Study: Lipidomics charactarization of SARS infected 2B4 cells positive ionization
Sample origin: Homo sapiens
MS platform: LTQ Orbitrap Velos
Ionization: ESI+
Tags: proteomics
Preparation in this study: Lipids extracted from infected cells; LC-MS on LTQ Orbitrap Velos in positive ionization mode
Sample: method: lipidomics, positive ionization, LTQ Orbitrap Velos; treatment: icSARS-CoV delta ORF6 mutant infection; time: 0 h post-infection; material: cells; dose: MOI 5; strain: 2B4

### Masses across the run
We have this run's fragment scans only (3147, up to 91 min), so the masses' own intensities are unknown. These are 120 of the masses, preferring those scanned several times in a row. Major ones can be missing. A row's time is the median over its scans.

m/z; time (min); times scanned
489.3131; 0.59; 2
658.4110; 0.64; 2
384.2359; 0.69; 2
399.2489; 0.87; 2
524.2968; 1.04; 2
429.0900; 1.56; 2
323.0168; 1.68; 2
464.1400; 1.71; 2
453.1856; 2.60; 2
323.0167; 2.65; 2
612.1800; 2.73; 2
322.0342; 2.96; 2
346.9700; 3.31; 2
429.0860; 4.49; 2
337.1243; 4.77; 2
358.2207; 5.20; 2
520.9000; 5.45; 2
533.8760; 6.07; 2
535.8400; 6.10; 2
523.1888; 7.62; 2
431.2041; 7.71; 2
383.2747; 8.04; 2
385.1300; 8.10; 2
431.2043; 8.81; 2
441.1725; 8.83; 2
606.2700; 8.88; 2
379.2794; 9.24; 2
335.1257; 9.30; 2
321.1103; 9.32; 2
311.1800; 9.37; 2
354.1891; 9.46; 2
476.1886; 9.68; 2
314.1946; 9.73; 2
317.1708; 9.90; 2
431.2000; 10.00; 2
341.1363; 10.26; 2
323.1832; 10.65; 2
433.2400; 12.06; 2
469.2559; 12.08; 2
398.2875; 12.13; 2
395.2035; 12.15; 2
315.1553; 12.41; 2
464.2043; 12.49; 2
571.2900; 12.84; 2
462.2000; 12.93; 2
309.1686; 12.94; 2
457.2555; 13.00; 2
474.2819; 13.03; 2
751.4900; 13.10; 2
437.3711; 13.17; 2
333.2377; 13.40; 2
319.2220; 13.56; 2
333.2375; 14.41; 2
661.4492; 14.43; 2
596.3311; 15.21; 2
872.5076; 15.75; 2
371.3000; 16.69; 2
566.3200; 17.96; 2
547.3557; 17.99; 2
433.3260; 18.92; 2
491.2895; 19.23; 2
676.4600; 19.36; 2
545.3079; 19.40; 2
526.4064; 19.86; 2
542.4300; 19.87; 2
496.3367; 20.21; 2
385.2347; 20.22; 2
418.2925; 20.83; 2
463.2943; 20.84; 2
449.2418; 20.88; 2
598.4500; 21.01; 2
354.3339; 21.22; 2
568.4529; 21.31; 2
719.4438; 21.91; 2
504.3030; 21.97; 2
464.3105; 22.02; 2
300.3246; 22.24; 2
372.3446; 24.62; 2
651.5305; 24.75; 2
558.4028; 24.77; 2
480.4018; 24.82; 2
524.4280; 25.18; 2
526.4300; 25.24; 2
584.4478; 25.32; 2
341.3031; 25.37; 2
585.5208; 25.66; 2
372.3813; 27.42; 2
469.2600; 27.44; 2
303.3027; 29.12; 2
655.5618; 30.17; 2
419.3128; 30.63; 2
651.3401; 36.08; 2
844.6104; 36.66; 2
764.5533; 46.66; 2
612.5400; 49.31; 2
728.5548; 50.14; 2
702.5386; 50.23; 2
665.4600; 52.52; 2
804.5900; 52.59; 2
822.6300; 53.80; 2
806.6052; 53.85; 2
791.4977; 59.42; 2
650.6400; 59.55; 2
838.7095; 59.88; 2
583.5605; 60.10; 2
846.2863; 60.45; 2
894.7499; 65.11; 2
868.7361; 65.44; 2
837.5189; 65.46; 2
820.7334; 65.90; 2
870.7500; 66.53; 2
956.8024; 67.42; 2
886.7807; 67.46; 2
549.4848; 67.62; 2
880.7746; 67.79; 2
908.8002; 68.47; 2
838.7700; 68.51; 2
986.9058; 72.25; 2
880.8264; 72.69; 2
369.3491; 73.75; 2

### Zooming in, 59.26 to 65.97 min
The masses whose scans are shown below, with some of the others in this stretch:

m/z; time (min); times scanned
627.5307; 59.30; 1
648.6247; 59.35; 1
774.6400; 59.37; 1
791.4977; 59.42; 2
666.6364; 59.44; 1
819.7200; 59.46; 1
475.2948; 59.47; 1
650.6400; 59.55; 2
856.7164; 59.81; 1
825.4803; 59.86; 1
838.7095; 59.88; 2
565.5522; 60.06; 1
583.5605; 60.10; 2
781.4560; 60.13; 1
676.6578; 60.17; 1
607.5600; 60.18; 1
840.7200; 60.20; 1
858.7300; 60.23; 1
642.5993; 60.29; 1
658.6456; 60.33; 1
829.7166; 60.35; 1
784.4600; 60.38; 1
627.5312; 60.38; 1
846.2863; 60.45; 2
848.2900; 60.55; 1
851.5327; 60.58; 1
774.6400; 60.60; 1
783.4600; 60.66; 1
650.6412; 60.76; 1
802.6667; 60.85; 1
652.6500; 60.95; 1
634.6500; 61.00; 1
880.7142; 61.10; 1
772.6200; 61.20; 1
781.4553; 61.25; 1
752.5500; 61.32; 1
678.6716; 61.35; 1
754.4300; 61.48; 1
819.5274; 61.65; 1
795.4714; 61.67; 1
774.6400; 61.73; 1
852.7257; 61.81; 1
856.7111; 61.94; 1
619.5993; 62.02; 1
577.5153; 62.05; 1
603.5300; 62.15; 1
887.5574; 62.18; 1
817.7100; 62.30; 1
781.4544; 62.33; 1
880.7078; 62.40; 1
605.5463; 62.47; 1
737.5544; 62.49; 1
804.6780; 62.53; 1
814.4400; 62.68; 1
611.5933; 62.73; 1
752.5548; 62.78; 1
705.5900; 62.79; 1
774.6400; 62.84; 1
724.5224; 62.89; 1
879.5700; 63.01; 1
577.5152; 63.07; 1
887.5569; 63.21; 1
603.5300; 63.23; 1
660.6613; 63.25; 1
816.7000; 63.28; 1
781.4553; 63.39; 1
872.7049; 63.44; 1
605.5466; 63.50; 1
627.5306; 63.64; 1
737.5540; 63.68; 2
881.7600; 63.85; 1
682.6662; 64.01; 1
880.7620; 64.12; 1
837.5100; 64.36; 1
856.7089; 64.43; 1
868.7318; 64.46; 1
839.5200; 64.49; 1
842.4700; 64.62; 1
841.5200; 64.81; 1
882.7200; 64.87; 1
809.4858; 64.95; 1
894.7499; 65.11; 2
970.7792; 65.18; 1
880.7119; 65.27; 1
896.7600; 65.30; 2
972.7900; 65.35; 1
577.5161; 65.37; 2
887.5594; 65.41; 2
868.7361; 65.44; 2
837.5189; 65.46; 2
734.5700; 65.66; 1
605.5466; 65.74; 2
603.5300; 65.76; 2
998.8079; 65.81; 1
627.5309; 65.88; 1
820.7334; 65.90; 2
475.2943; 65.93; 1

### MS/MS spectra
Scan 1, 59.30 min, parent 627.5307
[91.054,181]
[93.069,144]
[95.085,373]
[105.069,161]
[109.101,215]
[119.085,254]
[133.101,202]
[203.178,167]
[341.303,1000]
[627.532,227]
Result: Likely formula C41H72O5 ([M+H-H2O]+, ion C41H71O4+). (p = 0.95). Class: Glycerolipids.
Annotated peaks: 91.054: C7H7+ | 93.069: C7H9+ | 95.085: C7H11+ | 105.069: C8H9+ | 109.101: C8H13+ | 119.085: C9H11+ | 133.101: C10H13+ | 203.178: C15H23+ | 341.303: C21H41O3+ | 627.532: C41H71O4+ precursor

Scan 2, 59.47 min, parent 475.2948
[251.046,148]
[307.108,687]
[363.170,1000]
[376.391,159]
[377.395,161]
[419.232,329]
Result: Likely formula C28H43O4P ([M+H]+, ion C28H44O4P+). (p = 0.98). Class: Organic phosphoric acids and derivatives.
Annotated peaks: 251.046: C12H12O4P+ | 307.108: C16H20O4P+ (C12H24 lost) | 363.170: C20H28O4P+ (C8H16 lost) | 419.232: C24H36O4P+ (C4H8 lost)
Ranked candidates for C28H43O4P [M+H]+: bis(2,4-ditert-butylphenyl) hydrogen phosphate, CC(C)(C)c1ccc(OP(=O)(O)Oc2ccc(C(C)(C)C)cc2C(C)(C)C)c(C(C)(C)C)c1 35% | not listed 65%

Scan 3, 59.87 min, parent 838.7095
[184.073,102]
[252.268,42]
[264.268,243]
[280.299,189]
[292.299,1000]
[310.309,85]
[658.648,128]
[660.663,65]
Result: The ion is C50H96NO8+. (p = 0.98). Class: Sphingolipids.
Annotated peaks: 252.268: C17H34N+ | 264.268: C18H34N+ | 280.299: C19H38N+ | 292.299: C20H38N+ | 310.309: C20H40NO+ | 658.648: C44H84NO2+ (C6H12O6 lost) | 660.663: C44H86NO2+ (C6H10O6 lost)

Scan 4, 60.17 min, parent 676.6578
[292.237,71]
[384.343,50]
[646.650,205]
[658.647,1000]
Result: [M+H]+ of Cer 44:2;O2, C44H85NO3. (p = 0.95).
Annotated peaks: 658.647: C44H84NO2+ (H2O lost)

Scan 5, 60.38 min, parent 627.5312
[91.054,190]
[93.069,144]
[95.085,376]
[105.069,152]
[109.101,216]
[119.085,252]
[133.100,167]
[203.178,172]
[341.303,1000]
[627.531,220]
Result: Likely formula C41H72O5 ([M+H-H2O]+, ion C41H71O4+). (p = 0.95). Class: Glycerolipids.
Annotated peaks: 91.054: C7H7+ | 93.069: C7H9+ | 95.085: C7H11+ | 105.069: C8H9+ | 109.101: C8H13+ | 119.085: C9H11+ | 133.100: C10H13+ | 203.178: C15H23+ | 341.303: C21H41O3+ | 627.531: C41H71O4+ precursor

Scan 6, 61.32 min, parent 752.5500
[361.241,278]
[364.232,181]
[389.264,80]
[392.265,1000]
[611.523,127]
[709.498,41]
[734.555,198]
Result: Best ion formula, uncertain: C43H79NO7P+. (p = 0.65)

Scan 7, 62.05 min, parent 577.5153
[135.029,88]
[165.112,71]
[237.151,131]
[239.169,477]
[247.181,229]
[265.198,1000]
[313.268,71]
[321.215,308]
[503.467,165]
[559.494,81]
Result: The ion is C37H69O4+. A better scan would help confirm this.

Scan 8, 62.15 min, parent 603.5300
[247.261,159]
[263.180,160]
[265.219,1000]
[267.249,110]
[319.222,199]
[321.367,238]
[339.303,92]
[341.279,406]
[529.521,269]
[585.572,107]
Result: Best ion formula, uncertain: C39H71O4+. A better scan would help confirm this.

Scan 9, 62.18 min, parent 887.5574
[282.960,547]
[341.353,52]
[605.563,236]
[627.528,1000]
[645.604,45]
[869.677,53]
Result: Likely formula C45H85O13P ([M+Na]+, ion C45H85NaO13P+). (p = 0.93). Class: Glycerophospholipids. A better scan would help confirm this.
Annotated peaks: 627.528: C39H72NaO4+

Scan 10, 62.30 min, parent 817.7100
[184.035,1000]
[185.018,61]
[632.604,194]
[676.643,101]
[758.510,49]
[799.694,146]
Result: The ion is C47H98N2O6P+. A better scan would help confirm this.

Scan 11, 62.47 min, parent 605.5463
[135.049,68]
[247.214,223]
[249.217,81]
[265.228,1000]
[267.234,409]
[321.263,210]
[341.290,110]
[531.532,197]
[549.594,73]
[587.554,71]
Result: Best ion formula, uncertain: C39H73O4+. A better scan would help confirm this.

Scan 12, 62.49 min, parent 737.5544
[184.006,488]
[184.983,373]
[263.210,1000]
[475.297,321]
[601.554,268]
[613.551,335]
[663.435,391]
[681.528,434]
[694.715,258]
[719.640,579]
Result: Best ion formula, uncertain: C42H78N2O6P+. A better scan would help confirm this.

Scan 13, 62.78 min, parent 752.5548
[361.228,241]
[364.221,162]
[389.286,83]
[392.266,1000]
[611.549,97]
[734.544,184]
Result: Best ion formula, uncertain: C43H79NO7P+. (p = 0.69).
Annotated peaks: 611.549: C38H76O3P+ (C5H3NO4 lost) | 734.544: C43H77NO6P+ (H2O lost)

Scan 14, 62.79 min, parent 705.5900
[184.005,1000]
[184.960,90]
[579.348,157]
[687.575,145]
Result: Best ion formula, uncertain: C39H82N2O6P+. A better scan would help confirm this. Much of the strong signal is not assigned to this ion.

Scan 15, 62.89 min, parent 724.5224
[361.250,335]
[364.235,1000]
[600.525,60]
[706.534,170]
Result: Best ion formula, uncertain: C41H75NO7P+. A better scan would help confirm this. (p = 0.87)

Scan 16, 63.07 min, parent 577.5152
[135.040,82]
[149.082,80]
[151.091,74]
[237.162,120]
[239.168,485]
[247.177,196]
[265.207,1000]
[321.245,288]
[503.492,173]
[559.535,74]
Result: Best ion formula, uncertain: C37H69O4+. A better scan would help confirm this.

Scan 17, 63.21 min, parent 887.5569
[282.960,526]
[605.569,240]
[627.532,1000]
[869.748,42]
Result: Likely formula C47H83O13P ([M+H]+, ion C47H84O13P+). (p = 0.82).
Annotated peaks: 627.532: C41H71O4+

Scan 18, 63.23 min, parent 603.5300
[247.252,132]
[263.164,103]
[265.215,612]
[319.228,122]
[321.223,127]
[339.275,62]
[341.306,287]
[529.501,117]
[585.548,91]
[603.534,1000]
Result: The ion is C39H71O4+. A better scan would help confirm this.

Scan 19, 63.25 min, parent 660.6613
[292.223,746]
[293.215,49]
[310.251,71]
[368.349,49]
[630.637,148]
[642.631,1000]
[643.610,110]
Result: The ion is C44H86NO2+. A better scan would help confirm this.

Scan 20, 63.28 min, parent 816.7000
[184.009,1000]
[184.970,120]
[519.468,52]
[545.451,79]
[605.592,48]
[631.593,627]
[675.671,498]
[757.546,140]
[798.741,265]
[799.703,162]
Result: Best ion formula, uncertain: C51H94NO6+. A better scan would help confirm this. Much of the strong signal is not assigned to this ion.

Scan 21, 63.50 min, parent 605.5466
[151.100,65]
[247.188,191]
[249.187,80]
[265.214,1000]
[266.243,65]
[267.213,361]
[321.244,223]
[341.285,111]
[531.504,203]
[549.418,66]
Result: Best ion formula, uncertain: C39H73O4+. A better scan would help confirm this.

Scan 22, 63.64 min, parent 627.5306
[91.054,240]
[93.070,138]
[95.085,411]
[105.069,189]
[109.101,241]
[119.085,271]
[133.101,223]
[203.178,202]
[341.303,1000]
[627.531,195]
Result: Likely formula C41H72O5 ([M+H-H2O]+, ion C41H71O4+). (p = 0.95). Class: Glycerolipids.
Annotated peaks: 91.054: C7H7+ | 93.070: C7H9+ | 95.085: C7H11+ | 105.069: C8H9+ | 109.101: C8H13+ | 119.085: C9H11+ | 133.101: C10H13+ | 203.178: C15H23+ | 341.303: C21H41O3+ | 627.531: C41H71O4+ precursor

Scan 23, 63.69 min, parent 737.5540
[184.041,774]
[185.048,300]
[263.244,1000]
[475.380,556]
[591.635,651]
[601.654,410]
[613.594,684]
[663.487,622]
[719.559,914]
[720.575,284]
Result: Best ion formula, uncertain: C42H78N2O6P+. A better scan would help confirm this.

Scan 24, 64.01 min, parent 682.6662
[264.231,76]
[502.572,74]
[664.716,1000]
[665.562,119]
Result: Best ion formula, uncertain: C43H88NO4+. Much of the strong signal is not assigned to this ion.

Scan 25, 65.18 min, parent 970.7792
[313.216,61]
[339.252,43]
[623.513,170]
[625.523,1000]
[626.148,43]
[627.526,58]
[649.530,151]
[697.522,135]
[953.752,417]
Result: The ion is C63H104NO6+. (p = 0.92). Class: Glycerolipids.
Annotated peaks: 313.216: C21H29O2+ | 339.252: C20H35O4+ | 623.513: C45H67O+ | 649.530: C47H69O+ | 697.522: C43H71NO6+• | 953.752: C63H101O6+ (NH3 lost)

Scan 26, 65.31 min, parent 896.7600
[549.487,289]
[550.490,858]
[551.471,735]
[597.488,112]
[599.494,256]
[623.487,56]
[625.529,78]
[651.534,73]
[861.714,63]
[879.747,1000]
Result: Level 3: TG 54:6 | C57H98O6 | [M+NH4]+.
Annotated peaks: 549.487: C35H65O4+ | 651.534: C43H71O4+

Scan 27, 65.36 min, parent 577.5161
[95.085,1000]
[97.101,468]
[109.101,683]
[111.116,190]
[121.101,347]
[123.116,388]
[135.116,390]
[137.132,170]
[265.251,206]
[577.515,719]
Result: The ion is C37H69O4+. (p = 1.00). Class: Glycerolipids.
Annotated peaks: 95.085: C7H11+ | 97.101: C7H13+ | 109.101: C8H13+ | 111.116: C8H15+ | 121.101: C9H13+ | 123.116: C9H15+ | 135.116: C10H15+ | 137.132: C10H17+ | 265.251: C18H33O+ | 577.515: C37H69O4+ precursor

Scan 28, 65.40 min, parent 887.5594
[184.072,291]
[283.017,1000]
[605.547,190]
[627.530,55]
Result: Likely formula C45H85O13P ([M+Na]+, ion C45H85NaO13P+). (p = 0.98).
Annotated peaks: 283.017: C6H13NaO9P+

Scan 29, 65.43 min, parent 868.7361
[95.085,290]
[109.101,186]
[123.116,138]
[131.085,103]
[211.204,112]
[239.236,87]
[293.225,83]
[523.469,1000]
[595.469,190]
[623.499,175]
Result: Lipid: TG 52:6 (C55H94O6, [M+NH4]+).
Annotated peaks: 95.085: C7H11+ | 109.101: C8H13+ | 123.116: C9H15+ | 131.085: C10H11+ | 211.204: C14H27O+ | 239.236: C16H31O+ | 293.225: C22H29+ | 523.469: C33H63O4+ | 595.469: C39H63O4+ | 623.499: C41H67O4+

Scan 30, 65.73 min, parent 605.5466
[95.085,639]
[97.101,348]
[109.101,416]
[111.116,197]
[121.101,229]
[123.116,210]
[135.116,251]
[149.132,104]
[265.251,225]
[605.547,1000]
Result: The ion is C39H73O4+. (p = 0.96). Class: Glycerolipids.
Annotated peaks: 95.085: C7H11+ | 97.101: C7H13+ | 109.101: C8H13+ | 111.116: C8H15+ | 121.101: C9H13+ | 123.116: C9H15+ | 135.116: C10H15+ | 149.132: C11H17+ | 265.251: C18H33O+ | 605.547: C39H73O4+ precursor

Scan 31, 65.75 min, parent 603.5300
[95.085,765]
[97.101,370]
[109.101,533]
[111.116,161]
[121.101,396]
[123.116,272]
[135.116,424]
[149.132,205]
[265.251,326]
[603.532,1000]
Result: Likely formula C39H72O5 ([M+H-H2O]+, ion C39H71O4+). (p = 0.96). Class: Glycerolipids.
Annotated peaks: 95.085: C7H11+ | 97.101: C7H13+ | 109.101: C8H13+ | 111.116: C8H15+ | 121.101: C9H13+ | 123.116: C9H15+ | 135.116: C10H15+ | 149.132: C11H17+ | 265.251: C18H33O+ | 603.532: C39H71O4+ precursor

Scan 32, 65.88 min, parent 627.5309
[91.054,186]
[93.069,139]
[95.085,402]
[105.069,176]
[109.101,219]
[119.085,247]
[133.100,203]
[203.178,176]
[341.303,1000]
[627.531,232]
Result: Likely formula C41H72O5 ([M+H-H2O]+, ion C41H71O4+). (p = 0.95). Class: Glycerolipids.
Annotated peaks: 91.054: C7H7+ | 93.069: C7H9+ | 95.085: C7H11+ | 105.069: C8H9+ | 109.101: C8H13+ | 119.085: C9H11+ | 133.100: C10H13+ | 203.178: C15H23+ | 341.303: C21H41O3+ | 627.531: C41H71O4+ precursor

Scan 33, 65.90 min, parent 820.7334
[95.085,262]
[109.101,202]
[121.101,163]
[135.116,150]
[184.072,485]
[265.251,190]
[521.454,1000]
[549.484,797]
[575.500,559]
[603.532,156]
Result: Level 3: TG 48:2 | C51H94O6 | [M+NH4]+. Sum composition; the individual chains are not resolved.
Annotated peaks: 95.085: C7H11+ | 109.101: C8H13+ | 121.101: C9H13+ | 135.116: C10H15+ | 265.251: C18H33O+ | 521.454: C33H61O4+ | 549.484: C35H65O4+ | 575.500: C37H67O4+ | 603.532: C39H71O4+

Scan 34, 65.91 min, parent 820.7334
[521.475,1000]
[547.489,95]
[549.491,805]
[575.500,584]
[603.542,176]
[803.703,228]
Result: The ion is C51H98NO6+. (p = 0.96). Class: Glycerolipids.
Annotated peaks: 547.489: C32H67O6+ | 575.500: C37H67O4+

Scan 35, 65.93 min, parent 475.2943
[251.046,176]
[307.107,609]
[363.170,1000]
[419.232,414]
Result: Likely formula C28H43O4P ([M+H]+, ion C28H44O4P+). (p = 0.99).
Annotated peaks: 251.046: C12H12O4P+ | 307.107: C16H20O4P+ (C12H24 lost) | 363.170: C20H28O4P+ (C8H16 lost) | 419.232: C24H36O4P+ (C4H8 lost)
Ranked candidates for C28H43O4P [M+H]+: bis(2,4-ditert-butylphenyl) hydrogen phosphate, CC(C)(C)c1ccc(OP(=O)(O)Oc2ccc(C(C)(C)C)cc2C(C)(C)C)c(C(C)(C)C)c1 36% | not listed 64%

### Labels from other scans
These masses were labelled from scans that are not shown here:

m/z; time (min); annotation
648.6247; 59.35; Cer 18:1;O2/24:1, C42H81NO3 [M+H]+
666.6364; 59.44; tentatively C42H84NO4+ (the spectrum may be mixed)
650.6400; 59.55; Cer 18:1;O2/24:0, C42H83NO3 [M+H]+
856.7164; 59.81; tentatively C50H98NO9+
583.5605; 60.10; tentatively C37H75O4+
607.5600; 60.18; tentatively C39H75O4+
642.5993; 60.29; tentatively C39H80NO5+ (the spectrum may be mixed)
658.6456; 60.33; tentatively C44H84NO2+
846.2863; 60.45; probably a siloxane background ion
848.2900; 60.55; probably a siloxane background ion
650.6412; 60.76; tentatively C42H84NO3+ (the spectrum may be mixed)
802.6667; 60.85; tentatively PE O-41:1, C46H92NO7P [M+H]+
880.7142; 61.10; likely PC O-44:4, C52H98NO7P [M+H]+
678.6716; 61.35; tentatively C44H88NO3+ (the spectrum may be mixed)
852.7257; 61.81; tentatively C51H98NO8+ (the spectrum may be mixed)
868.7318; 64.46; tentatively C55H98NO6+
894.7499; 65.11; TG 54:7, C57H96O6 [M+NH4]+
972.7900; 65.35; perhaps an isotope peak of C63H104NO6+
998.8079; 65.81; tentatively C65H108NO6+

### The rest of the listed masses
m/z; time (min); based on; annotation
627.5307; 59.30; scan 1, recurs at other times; probably C41H72O5 [M+H-H2O]+ (perhaps background, or a peak's tail)
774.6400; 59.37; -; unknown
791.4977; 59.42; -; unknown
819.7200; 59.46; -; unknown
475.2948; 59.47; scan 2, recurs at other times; probably C28H43O4P [M+H]+ (perhaps background, or a peak's tail)
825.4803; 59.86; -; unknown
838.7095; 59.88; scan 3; C50H96NO8+
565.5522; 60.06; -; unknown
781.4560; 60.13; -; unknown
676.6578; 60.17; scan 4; Cer 44:2;O2, C44H85NO3 [M+H]+
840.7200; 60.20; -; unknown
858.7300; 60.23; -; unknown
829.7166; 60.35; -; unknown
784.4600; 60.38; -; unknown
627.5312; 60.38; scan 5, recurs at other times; probably C41H72O5 [M+H-H2O]+ (perhaps background, or a peak's tail)
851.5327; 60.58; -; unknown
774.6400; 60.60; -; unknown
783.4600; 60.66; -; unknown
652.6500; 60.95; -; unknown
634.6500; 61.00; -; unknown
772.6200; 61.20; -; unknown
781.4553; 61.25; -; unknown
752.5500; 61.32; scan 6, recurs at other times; tentatively C43H79NO7P+ (perhaps background, or a peak's tail)
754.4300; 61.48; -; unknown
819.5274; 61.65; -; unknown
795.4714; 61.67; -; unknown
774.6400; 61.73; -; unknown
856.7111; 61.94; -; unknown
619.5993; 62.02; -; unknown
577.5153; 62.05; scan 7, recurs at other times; probably C37H69O4+ (perhaps background, or a peak's tail)
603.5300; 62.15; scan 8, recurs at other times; tentatively C39H71O4+ (perhaps background, or a peak's tail)
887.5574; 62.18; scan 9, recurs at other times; probably C45H85O13P [M+Na]+ (perhaps background, or a peak's tail)
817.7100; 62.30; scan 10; probably C47H98N2O6P+
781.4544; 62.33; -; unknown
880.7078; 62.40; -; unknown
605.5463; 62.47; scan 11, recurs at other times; tentatively C39H73O4+ (perhaps background, or a peak's tail)
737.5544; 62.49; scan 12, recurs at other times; tentatively C42H78N2O6P+ (perhaps background, or a peak's tail)
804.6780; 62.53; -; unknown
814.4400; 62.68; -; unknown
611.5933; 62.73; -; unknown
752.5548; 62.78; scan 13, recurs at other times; tentatively C43H79NO7P+ (perhaps background, or a peak's tail)
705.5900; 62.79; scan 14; tentatively C39H82N2O6P+ (the spectrum may be mixed)
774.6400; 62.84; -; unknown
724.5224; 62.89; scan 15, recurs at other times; tentatively C41H75NO7P+ (perhaps background, or a peak's tail)
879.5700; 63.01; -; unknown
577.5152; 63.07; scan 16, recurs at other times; tentatively C37H69O4+ (perhaps background, or a peak's tail)
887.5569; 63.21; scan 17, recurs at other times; probably C47H83O13P [M+H]+ (perhaps background, or a peak's tail)
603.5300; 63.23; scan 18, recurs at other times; probably C39H71O4+ (perhaps background, or a peak's tail)
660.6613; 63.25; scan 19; probably C44H86NO2+
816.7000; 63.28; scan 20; tentatively C51H94NO6+ (the spectrum may be mixed)
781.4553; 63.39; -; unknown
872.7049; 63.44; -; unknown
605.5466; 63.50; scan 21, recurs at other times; tentatively C39H73O4+ (perhaps background, or a peak's tail)
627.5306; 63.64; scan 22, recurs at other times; probably C41H72O5 [M+H-H2O]+ (perhaps background, or a peak's tail)
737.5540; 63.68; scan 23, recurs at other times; tentatively C42H78N2O6P+ (perhaps background, or a peak's tail)
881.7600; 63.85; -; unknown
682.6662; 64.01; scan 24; tentatively C43H88NO4+ (the spectrum may be mixed)
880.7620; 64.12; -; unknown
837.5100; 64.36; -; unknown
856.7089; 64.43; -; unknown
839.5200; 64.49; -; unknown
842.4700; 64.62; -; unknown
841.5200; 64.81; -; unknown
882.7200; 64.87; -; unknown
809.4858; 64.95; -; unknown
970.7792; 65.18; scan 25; C63H104NO6+
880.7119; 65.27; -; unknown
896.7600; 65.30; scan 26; TG 54:6, C57H98O6 [M+NH4]+
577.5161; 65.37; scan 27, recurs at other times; C37H69O4+ (perhaps background, or a peak's tail)
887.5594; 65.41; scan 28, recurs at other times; probably C45H85O13P [M+Na]+ (perhaps background, or a peak's tail)
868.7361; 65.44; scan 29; TG 52:6, C55H94O6 [M+NH4]+
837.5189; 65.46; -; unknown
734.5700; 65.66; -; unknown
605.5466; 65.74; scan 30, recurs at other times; C39H73O4+ (perhaps background, or a peak's tail)
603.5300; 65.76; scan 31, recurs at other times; probably C39H72O5 [M+H-H2O]+ (perhaps background, or a peak's tail)
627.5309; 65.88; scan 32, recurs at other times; probably C41H72O5 [M+H-H2O]+ (perhaps background, or a peak's tail)
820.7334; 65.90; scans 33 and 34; TG 48:2, C51H94O6 [M+NH4]+
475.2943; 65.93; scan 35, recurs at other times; probably C28H43O4P [M+H]+ (perhaps background, or a peak's tail)